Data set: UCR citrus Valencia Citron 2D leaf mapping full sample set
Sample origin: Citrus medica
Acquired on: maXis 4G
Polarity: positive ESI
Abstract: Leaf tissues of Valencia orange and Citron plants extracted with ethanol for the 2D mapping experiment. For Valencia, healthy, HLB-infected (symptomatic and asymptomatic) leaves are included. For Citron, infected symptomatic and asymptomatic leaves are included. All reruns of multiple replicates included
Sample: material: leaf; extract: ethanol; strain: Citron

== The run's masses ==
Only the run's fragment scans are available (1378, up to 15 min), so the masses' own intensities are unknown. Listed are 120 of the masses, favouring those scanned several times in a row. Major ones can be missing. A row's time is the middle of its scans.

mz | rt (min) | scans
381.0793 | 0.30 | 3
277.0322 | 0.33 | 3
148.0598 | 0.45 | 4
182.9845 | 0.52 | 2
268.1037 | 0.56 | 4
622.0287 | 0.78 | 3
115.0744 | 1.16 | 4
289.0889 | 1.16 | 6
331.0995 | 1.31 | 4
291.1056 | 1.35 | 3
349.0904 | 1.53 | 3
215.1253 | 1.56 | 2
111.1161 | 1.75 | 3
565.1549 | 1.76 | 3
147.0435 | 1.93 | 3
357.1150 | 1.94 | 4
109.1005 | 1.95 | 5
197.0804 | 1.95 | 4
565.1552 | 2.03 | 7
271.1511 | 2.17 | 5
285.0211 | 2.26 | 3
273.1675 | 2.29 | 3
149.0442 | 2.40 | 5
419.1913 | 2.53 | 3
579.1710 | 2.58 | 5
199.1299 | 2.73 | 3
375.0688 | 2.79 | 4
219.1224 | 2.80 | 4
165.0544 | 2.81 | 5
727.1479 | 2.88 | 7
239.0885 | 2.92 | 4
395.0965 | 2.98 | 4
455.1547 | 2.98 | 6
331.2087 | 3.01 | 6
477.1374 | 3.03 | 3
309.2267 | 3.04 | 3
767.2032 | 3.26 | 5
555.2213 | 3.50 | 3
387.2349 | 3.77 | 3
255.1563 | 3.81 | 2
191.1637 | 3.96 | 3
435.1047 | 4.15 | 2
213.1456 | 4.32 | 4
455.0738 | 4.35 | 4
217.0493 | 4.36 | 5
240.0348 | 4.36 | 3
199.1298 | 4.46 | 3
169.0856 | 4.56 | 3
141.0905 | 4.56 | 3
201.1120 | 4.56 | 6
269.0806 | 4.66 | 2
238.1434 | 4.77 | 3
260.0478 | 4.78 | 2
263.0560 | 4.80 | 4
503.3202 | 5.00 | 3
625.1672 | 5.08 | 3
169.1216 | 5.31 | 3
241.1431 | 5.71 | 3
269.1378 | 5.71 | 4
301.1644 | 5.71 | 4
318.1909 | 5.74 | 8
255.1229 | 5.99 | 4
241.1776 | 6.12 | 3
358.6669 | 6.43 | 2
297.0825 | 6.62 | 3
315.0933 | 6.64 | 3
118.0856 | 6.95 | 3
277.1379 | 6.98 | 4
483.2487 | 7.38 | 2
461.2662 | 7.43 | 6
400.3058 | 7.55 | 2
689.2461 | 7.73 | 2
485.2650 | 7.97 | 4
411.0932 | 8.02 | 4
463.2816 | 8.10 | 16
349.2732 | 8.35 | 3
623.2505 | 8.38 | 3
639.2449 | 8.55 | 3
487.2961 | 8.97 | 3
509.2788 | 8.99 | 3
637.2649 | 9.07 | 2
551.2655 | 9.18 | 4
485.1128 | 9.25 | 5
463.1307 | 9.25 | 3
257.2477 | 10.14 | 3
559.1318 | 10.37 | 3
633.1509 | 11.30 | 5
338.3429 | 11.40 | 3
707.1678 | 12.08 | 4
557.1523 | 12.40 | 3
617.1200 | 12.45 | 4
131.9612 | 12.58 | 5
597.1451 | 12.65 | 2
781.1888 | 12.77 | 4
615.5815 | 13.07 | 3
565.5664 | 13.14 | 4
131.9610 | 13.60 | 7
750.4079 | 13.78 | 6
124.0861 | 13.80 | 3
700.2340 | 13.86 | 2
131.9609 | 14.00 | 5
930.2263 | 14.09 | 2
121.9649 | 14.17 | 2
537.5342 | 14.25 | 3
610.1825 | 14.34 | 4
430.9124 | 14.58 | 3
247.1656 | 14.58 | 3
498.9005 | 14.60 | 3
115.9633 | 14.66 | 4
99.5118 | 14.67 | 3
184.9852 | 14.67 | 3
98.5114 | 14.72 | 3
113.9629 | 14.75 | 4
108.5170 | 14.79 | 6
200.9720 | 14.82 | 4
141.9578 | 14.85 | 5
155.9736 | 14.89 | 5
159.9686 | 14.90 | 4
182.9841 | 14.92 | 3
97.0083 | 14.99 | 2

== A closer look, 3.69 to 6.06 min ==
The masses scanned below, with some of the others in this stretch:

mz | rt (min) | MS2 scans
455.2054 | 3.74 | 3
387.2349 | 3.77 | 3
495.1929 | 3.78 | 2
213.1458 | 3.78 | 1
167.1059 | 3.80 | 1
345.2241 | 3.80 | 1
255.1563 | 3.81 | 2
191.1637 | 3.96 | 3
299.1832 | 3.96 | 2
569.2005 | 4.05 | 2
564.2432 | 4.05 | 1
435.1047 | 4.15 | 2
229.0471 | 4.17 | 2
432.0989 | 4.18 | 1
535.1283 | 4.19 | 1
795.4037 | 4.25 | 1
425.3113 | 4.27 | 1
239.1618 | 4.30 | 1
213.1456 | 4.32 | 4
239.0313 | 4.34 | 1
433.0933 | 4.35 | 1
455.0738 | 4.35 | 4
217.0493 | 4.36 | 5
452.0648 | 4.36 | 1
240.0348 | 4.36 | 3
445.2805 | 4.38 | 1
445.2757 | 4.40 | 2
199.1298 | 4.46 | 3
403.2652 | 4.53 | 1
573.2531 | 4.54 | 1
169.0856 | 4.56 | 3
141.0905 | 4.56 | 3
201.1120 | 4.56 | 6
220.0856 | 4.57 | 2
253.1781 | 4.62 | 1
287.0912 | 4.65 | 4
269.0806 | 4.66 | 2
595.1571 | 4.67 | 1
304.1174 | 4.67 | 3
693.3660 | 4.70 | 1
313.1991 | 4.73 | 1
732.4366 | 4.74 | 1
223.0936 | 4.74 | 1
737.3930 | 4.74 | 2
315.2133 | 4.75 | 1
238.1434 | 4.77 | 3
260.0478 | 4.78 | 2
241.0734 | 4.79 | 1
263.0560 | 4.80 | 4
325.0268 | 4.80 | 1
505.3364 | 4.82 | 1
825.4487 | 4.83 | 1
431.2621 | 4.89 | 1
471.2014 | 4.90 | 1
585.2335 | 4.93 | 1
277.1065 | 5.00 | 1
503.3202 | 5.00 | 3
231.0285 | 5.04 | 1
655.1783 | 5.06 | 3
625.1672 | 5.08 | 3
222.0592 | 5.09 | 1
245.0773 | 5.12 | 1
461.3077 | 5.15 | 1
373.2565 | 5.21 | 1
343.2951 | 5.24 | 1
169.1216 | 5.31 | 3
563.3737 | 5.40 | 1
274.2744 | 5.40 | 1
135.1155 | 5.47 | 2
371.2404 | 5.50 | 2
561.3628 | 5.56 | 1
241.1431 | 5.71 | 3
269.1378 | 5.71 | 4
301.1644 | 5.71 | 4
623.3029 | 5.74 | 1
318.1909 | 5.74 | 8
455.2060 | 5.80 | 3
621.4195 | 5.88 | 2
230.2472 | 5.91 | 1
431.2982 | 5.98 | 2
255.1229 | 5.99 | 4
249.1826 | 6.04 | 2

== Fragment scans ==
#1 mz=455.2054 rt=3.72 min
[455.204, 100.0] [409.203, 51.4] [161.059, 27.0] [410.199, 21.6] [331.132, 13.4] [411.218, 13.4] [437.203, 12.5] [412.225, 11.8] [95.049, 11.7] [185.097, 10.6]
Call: Tentative composition C26H31O7+. Confidence 0.83.
Assigned peaks:
- 455.204 precursor
- 411.218 C25H31O5+
- 409.203 C25H29O5+
- 185.097 C13H13O+
- 161.059 C10H9O2+
- 95.049 C6H7O+

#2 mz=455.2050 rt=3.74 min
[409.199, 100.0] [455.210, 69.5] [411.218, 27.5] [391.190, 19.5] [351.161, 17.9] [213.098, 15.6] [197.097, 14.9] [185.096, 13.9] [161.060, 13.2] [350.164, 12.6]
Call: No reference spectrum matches. Formula: undetermined. Mass differences fit CH2O2 to 409.199, CH2O2 + H2O to 391.190.

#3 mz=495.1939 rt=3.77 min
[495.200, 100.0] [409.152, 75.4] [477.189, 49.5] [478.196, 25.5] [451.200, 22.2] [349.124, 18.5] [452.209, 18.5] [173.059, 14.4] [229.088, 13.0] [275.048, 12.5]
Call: Tentative composition C26H32NaO8+. This scan alone may not settle the call.

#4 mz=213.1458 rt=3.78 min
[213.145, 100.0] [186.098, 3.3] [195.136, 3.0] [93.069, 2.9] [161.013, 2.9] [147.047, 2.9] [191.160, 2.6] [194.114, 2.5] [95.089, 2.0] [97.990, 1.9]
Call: Tentative composition C10H22NaO3+. This ion alone may not settle the call.

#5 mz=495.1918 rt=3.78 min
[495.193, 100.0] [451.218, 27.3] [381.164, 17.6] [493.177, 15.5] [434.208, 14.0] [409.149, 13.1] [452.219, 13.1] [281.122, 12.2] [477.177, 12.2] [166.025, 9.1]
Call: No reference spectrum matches. Formula: undetermined. Mass differences fit H2O to 477.177.

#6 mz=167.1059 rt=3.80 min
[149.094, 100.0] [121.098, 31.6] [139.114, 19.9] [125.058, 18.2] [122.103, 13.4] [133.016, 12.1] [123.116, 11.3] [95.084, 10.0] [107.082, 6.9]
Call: Tentative composition C10H15O2+. This scan alone may not settle the call.

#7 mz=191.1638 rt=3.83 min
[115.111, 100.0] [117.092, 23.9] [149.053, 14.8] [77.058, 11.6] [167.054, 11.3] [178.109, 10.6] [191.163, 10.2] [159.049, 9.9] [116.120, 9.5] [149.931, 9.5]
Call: Tentative composition C10H23O3+. Confidence 0.61.
Assigned peaks:
- 191.163 precursor
- 115.111 C7H15O+
- 77.058 C3H9O2+

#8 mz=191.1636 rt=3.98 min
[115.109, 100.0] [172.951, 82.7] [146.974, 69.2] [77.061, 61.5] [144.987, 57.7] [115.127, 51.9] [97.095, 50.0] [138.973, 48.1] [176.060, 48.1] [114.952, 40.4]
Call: Ion formula C10H23O3+; adduct and structure open. This scan alone may not settle the call.

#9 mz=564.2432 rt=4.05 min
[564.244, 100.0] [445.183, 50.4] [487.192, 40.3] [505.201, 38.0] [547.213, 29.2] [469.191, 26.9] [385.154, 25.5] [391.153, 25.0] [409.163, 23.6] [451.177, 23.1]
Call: Tentative composition C28H38NO11+. Confidence 0.59.
Assigned peaks:
- 564.244 precursor
- 547.213 C28H35O11+
- 505.201 C26H33O10+
- 487.192 C26H31O9+
- 451.177 C26H27O7+
- 445.183 C24H29O8+

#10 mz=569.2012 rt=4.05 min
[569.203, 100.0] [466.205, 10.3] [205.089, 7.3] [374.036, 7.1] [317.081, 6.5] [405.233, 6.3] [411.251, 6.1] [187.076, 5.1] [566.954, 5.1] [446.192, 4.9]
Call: Tentative composition C28H34NaO11+. This ion alone may not settle the call.

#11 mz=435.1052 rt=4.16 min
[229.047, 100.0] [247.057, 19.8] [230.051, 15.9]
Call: Ion formula C22H20NaO8+; adduct and structure open. Confidence 0.99.

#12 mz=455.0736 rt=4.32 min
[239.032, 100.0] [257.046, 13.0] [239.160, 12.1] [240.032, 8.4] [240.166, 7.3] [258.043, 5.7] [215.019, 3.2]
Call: Ion formula C24H16NaO8+; adduct and structure open. Confidence 0.99. Likely class: Coumarins and derivatives.

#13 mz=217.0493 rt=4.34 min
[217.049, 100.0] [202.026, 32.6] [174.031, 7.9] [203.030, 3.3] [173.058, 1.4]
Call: Ion formula C12H9O4+; adduct and structure open. Confidence 1.00. Likely class: Coumarins and derivatives.
Assigned peaks:
- 217.049 precursor
- 173.058 C11H9O2+

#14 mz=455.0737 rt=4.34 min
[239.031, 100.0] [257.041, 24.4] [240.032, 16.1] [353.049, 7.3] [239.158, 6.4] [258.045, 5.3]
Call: Ion formula C24H16NaO8+; adduct and structure open. Confidence 0.99. Likely class: Coumarins and derivatives.
Assigned peaks:
- 257.041 C12H10NaO5+
- 239.031 C12H8NaO4+

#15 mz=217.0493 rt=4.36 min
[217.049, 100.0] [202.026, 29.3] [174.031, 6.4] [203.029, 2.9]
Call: [M+H]+, C12H8O4, COc1c2ccoc2cc2oc(=O)ccc12, Bergapten [level 2]. Class: Phenylpropanoids and polyketides / Coumarins and derivatives.

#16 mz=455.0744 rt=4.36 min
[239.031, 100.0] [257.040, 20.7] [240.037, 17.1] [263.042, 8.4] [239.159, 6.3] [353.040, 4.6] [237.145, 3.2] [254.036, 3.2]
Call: Comes out with scan 15, and the two masses fit one molecule, C12H8O4, as [M+H]+ there and [2M+Na]+ here. So this ion is probably C24H16NaO8+.
Assigned peaks:
- 257.040 C12H10NaO5+

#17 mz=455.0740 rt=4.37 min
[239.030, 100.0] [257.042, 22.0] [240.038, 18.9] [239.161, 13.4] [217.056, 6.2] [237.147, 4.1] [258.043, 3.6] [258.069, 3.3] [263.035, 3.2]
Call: Appears at about the same time as scan 15, and together they fit one molecule, C12H8O4, as [M+H]+ there and [2M+Na]+ here. That would make the ion C24H16NaO8+.
Assigned peaks:
- 239.030 C12H8NaO4+

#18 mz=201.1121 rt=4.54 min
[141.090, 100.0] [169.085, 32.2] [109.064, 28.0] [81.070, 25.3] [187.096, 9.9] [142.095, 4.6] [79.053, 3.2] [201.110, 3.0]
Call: Ion C10H17O4+, likely [M+H]+ of C10H16O4; structure open. Confidence 0.99.
Chance of each structure for C10H16O4 [M+H]+:
- 0.21 dimethyl cyclohexanedicarboxylate, COC(=O)C1CCC(C(=O)OC)CC1
- 0.08 dimethyl cyclohexane-1,1-dicarboxylate, COC(=O)C1(C(=O)OC)CCCCC1
- 0.04 dimethyl (1R,2R)-cyclohexane-1,2-dicarboxylate, COC(=O)C1CCCCC1C(=O)OC
- 0.04 dimethyl 3-methylcyclopentane-1,1-dicarboxylate, COC(=O)C1(C(=O)OC)CCC(C)C1
- 0.63 none of these
Assigned peaks:
- 201.110 precursor
- 187.096 C9H15O4+
- 169.085 C9H13O3+
- 141.090 C8H13O2+
- 109.064 C7H9O+
- 81.070 C6H9+

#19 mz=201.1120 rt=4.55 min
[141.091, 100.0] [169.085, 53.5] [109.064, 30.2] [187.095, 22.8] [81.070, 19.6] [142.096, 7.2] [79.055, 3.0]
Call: Ion C10H17O4+, likely [M+H]+ of C10H16O4; structure open. Confidence 0.99.
Chance of each structure for C10H16O4 [M+H]+:
- 0.21 dimethyl cyclohexanedicarboxylate, COC(=O)C1CCC(C(=O)OC)CC1
- 0.08 dimethyl cyclohexane-1,1-dicarboxylate, COC(=O)C1(C(=O)OC)CCCCC1
- 0.04 dimethyl (1R,2R)-cyclohexane-1,2-dicarboxylate, COC(=O)C1CCCCC1C(=O)OC
- 0.04 dimethyl 3-methylcyclopentane-1,1-dicarboxylate, COC(=O)C1(C(=O)OC)CCC(C)C1
- 0.63 none of these
Assigned peaks:
- 187.095 C9H15O4+
- 169.085 C9H13O3+
- 141.091 C8H13O2+
- 109.064 C7H9O+
- 81.070 C6H9+

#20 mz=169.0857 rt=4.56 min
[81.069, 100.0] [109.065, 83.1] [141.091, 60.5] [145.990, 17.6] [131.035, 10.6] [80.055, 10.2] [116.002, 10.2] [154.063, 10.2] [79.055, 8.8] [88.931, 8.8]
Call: Ion formula C9H13O3+; adduct and structure open. Confidence 1.00.
Assigned peaks:
- 141.091 C8H13O2+
- 109.065 C7H9O+
- 81.069 C6H9+
- 79.055 C6H7+

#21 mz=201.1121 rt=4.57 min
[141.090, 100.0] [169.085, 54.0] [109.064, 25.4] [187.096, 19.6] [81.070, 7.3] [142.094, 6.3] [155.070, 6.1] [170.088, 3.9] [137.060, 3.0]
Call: Ion C10H17O4+, likely [M+H]+ of C10H16O4; structure open. Confidence 0.99.
Chance of each structure for C10H16O4 [M+H]+:
- 0.21 dimethyl cyclohexanedicarboxylate, COC(=O)C1CCC(C(=O)OC)CC1
- 0.08 dimethyl cyclohexane-1,1-dicarboxylate, COC(=O)C1(C(=O)OC)CCCCC1
- 0.04 dimethyl (1R,2R)-cyclohexane-1,2-dicarboxylate, COC(=O)C1CCCCC1C(=O)OC
- 0.04 dimethyl 3-methylcyclopentane-1,1-dicarboxylate, COC(=O)C1(C(=O)OC)CCC(C)C1
- 0.63 none of these
Assigned peaks:
- 187.096 C9H15O4+
- 169.085 C9H13O3+
- 155.070 C8H11O3+
- 141.090 C8H13O2+
- 109.064 C7H9O+
- 81.070 C6H9+

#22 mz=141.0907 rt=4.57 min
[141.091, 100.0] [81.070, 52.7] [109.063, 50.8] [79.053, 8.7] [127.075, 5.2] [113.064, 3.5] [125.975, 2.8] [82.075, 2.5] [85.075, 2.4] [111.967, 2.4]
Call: Ion formula C8H13O2+; adduct and structure open. Confidence 1.00.
Assigned peaks:
- 141.091 precursor
- 127.075 C7H11O2+
- 109.063 C7H9O+
- 81.070 C6H9+
- 79.053 C6H7+

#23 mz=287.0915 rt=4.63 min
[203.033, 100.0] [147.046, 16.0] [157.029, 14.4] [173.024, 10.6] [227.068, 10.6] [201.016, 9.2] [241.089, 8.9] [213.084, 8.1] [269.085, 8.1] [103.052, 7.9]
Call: Ion C16H15O5+, likely [M+H]+ of C16H14O5; structure open. Confidence 0.96. Likely class: Coumarins and derivatives.
Assigned peaks:
- 227.068 C14H11O3+
- 203.033 C11H7O4+

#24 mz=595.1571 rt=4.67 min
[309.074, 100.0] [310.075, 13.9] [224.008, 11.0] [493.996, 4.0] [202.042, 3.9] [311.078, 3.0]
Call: Comes out with scan 23, and the two masses fit one molecule, C16H14O5, as [M+H]+ there and [2M+Na]+ here. The ion is then C32H28NaO10+.

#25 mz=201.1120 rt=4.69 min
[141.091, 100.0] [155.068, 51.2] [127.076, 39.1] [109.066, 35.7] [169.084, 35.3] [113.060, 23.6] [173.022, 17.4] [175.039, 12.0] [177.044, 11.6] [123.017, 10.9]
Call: Ion formula C10H17O4+; adduct and structure open. Confidence 0.96.
Chance of each structure for C10H16O4 [M+H]+:
- 0.16 dimethyl cyclohexanedicarboxylate, COC(=O)C1CCC(C(=O)OC)CC1
- 0.05 dimethyl 3,4-dimethylhex-3-enedioate, COC(=O)CC(C)=C(C)CC(=O)OC
- 0.79 none of these
Assigned peaks:
- 169.084 C9H13O3+
- 141.091 C8H13O2+
- 127.076 C7H11O2+
- 113.060 C6H9O2+

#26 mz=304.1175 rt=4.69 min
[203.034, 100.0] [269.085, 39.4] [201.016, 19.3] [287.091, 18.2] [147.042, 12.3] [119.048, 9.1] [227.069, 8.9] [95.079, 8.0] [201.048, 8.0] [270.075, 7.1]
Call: Appears at about the same time as scan 23, and the two masses fit one molecule, C16H14O5, as [M+H]+ there and [M+NH4]+ here. So this ion is probably C16H18NO5+.
Assigned peaks:
- 287.091 C16H15O5+
- 270.075 C15H12NO4+
- 227.069 C14H11O3+
- 203.034 C11H7O4+
- 119.048 C8H7O+

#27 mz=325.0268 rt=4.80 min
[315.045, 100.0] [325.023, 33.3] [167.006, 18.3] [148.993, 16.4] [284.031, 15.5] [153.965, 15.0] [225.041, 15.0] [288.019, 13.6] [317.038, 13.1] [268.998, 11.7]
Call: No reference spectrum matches. Formula: undetermined. Mass differences fit C6H8O6 to 148.993.

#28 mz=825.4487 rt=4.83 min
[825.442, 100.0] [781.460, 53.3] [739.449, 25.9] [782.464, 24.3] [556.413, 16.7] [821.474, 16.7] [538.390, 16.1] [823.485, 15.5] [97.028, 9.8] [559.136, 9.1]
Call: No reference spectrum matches. Formula: undetermined. Mass differences fit CO2 to 781.460, C3H2O3 to 739.449.

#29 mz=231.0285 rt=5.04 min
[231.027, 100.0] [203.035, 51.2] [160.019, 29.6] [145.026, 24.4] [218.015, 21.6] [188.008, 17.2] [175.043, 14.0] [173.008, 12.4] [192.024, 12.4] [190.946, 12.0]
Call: Tentative composition C12H7O5+. Some main peaks are unassigned, so the spectrum may be mixed.

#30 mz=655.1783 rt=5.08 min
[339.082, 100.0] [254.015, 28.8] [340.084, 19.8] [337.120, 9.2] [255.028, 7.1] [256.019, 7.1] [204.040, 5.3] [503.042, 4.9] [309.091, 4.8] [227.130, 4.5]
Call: Tentative composition C34H32NaO12+. This ion alone may not settle the call. Confidence 0.82.
Assigned peaks:
- 309.091 C22H13O2+

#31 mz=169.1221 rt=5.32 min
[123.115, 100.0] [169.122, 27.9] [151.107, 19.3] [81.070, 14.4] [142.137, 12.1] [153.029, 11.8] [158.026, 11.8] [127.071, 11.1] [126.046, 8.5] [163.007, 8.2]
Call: Ion C10H17O2+, likely [M+H]+ of C10H16O2; structure open. This scan alone may not settle the call. Confidence 0.93.
Chance of each structure for C10H16O2 [M+H]+:
- 0.35 Geranic acid, CC(C)=CCCC(C)=CC(=O)O
- 0.10 CC1COC(=O)C2C(C)CCC12
- 0.07 Chrysanthemic acid, CC(C)=CC1C(C(=O)O)C1(C)C
- 0.03 2-tert-butyl-4-methyl-2,3-dihydropyran-6-one, CC1=CC(=O)OC(C(C)(C)C)C1
- 0.03 6,6-dimethyl-3-propan-2-ylideneoxan-2-one, CC(C)=C1CCC(C)(C)OC1=O
- 0.42 none of these
Assigned peaks:
- 169.122 precursor
- 123.115 C9H15+
- 81.070 C6H9+

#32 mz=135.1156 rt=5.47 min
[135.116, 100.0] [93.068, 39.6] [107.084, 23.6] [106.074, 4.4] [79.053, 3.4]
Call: Ion formula C10H15+; adduct and structure open. This scan alone may not settle the call. Confidence 0.93.
Assigned peaks:
- 135.116 precursor
- 107.084 C8H11+
- 93.068 C7H9+
- 79.053 C6H7+

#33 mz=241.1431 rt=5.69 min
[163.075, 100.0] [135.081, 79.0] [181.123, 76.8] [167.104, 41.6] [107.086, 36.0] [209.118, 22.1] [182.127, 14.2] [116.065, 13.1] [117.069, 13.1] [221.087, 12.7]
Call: Ion C13H21O4+, likely [M+H]+ of C13H20O4; structure open. Confidence 0.90.
Assigned peaks:
- 209.118 C12H17O3+
- 181.123 C11H17O2+
- 163.075 C10H11O2+
- 135.081 C9H11O+
- 117.069 C9H9+
- 107.086 C8H11+

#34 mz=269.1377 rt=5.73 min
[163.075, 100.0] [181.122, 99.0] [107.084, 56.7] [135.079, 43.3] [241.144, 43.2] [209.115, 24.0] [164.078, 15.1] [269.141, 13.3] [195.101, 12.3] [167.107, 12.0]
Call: Ion formula C14H21O5+; adduct and structure open. Confidence 1.00.
Assigned peaks:
- 269.141 precursor
- 241.144 C13H21O4+
- 209.115 C12H17O3+
- 195.101 C11H15O3+
- 181.122 C11H17O2+
- 167.107 C10H15O2+
- 163.075 C10H11O2+
- 135.079 C9H11O+
- 107.084 C8H11+

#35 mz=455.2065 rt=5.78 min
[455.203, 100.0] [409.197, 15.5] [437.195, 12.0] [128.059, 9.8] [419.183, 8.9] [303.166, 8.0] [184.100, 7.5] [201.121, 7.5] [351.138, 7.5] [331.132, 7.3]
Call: Tentative composition C26H31O7+. This scan alone may not settle the call.

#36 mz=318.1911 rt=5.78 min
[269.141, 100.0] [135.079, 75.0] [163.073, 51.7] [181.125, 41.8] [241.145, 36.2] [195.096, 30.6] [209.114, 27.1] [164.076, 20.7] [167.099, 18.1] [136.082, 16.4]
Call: Ion formula C15H28NO6+; adduct and structure open. This scan alone may not settle the call.

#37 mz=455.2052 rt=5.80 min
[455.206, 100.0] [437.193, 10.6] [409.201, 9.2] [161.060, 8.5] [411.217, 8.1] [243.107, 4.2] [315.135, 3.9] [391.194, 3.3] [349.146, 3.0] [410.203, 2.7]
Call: Tentative composition C26H31O7+. Confidence 0.82.
Assigned peaks:
- 455.206 precursor
- 437.193 C26H29O6+
- 411.217 C25H31O5+
- 409.201 C25H29O5+
- 161.060 C10H9O2+

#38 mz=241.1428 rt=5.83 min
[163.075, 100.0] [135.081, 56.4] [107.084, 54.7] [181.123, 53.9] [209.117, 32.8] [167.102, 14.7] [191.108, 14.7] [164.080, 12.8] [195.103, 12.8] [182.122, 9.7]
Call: Tentative composition C13H21O4+. This scan alone may not settle the call. Confidence 0.80.
Assigned peaks:
- 209.117 C12H17O3+
- 181.123 C11H17O2+
- 163.075 C10H11O2+
- 135.081 C9H11O+
- 107.084 C8H11+

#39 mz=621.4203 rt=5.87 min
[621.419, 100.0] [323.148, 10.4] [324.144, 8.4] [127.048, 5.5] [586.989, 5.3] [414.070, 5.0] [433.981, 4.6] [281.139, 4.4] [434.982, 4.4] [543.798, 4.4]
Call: Tentative composition C30H62NaO11+. This ion alone may not settle the call.

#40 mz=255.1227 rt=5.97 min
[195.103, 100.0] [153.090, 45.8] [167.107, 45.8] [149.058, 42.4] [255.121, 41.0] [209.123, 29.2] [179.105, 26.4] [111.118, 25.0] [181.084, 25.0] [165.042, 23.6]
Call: Tentative composition C13H19O5+.

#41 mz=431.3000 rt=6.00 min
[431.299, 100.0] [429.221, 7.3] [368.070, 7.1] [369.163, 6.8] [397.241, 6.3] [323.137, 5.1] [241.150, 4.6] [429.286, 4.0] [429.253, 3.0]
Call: Tentative composition C21H44NaO7+. This ion alone may not settle the call.

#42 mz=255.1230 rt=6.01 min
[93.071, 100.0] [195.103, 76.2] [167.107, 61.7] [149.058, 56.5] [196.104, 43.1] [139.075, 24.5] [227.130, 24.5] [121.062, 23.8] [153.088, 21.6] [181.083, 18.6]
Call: Tentative composition C13H19O5+. This scan alone may not settle the call.

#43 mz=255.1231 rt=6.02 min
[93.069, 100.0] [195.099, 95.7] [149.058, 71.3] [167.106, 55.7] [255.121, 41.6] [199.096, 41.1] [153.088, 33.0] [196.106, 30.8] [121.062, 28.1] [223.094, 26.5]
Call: Tentative composition C13H19O5+. Some main peaks are unassigned, so the spectrum may be mixed.

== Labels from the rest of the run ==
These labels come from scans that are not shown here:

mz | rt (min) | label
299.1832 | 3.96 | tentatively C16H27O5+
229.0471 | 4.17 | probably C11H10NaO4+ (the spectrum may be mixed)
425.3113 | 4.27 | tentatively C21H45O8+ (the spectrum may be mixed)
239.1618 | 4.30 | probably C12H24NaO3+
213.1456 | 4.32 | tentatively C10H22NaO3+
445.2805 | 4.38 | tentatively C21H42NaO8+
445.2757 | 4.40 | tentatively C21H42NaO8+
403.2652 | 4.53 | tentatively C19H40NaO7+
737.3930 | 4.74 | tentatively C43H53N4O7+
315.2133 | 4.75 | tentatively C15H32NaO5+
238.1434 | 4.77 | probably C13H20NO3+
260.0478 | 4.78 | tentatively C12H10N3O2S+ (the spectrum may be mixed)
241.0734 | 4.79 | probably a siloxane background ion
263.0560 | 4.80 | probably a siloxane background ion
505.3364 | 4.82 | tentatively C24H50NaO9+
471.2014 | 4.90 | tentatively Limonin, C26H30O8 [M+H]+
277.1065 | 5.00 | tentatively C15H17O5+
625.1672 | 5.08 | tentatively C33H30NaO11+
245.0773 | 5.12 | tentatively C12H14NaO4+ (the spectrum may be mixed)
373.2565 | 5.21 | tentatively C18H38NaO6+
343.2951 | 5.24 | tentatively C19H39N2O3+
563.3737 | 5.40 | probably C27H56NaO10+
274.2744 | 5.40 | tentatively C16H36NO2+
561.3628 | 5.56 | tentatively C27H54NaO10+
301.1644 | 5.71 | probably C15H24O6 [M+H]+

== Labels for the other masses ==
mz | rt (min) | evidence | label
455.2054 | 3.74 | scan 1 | tentatively C26H31O7+
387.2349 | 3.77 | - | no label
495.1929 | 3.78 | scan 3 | tentatively C26H32NaO8+
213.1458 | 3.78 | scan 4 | tentatively C10H22NaO3+
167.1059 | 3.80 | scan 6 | tentatively C10H15O2+
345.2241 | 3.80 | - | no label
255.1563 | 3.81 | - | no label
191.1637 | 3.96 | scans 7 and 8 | tentatively C10H23O3+
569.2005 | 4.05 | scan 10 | tentatively C28H34NaO11+
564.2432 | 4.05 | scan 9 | tentatively C28H38NO11+
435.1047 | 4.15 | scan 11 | C22H20NaO8+
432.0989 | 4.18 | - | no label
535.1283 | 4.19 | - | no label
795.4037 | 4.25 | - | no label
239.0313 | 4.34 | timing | probably [M+Na]+ of the molecule that gives 217.0493 (putatively Bergapten)
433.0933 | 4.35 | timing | probably [2M+H]+ of the molecule that gives 217.0493 (putatively Bergapten)
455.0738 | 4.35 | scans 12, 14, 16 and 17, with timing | probably [2M+Na]+ of the molecule that gives 217.0493 (putatively Bergapten)
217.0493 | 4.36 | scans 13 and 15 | putatively Bergapten, C12H8O4 [M+H]+
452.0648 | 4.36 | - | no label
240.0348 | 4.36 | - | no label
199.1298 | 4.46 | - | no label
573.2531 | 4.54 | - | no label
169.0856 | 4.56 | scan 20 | C9H13O3+
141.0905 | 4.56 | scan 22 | C8H13O2+
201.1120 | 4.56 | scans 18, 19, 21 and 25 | probably C10H16O4 [M+H]+
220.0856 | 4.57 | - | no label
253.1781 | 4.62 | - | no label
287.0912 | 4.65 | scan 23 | probably C16H14O5 [M+H]+
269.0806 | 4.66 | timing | probably [M+H-H2O]+ of the molecule that gives 287.0912 (C16H14O5)
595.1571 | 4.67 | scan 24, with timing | probably [2M+Na]+ of the molecule that gives 287.0912 (C16H14O5)
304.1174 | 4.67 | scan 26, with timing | probably [M+NH4]+ of the molecule that gives 287.0912 (C16H14O5)
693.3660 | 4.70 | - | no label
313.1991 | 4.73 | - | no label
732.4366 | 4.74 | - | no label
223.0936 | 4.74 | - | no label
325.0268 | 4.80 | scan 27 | no label
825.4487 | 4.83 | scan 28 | no label
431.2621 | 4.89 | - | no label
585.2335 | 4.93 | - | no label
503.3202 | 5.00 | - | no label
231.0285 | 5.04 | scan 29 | tentatively C12H7O5+ (the spectrum may be mixed)
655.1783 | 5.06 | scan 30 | tentatively C34H32NaO12+
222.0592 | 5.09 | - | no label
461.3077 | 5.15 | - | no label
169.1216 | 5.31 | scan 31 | probably C10H16O2 [M+H]+
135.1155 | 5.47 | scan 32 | probably C10H15+
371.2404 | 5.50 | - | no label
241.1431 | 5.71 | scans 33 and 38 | probably C13H20O4 [M+H]+
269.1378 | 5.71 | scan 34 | C14H21O5+
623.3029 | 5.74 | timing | probably [2M+Na]+ of the molecule that gives 301.1644 (C15H24O6)
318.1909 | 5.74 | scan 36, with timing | probably [M+NH4]+ of the molecule that gives 301.1644 (C15H24O6)
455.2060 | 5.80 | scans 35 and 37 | tentatively C26H31O7+
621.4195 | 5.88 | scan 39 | tentatively C30H62NaO11+
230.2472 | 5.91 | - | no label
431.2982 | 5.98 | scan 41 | tentatively C21H44NaO7+
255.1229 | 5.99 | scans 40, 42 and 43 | tentatively C13H19O5+
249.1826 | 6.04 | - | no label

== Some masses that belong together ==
- At 4.36 min, 4 masses probably come from one molecule, putatively Bergapten (C12H8O4): 217.0493 [M+H]+, 239.0313 [M+Na]+, 433.0933 [2M+H]+ and 455.0738 [2M+Na]+.
- At 4.65 min, 4 masses probably come from one molecule, C16H14O5: 287.0912 [M+H]+, 304.1174 [M+NH4]+, 269.0806 [M+H-H2O]+ and 595.1571 [2M+Na]+.
- At 5.71 min, 3 masses probably come from one molecule, C15H24O6: 301.1644 [M+H]+, 318.1909 [M+NH4]+ and 623.3029 [2M+Na]+.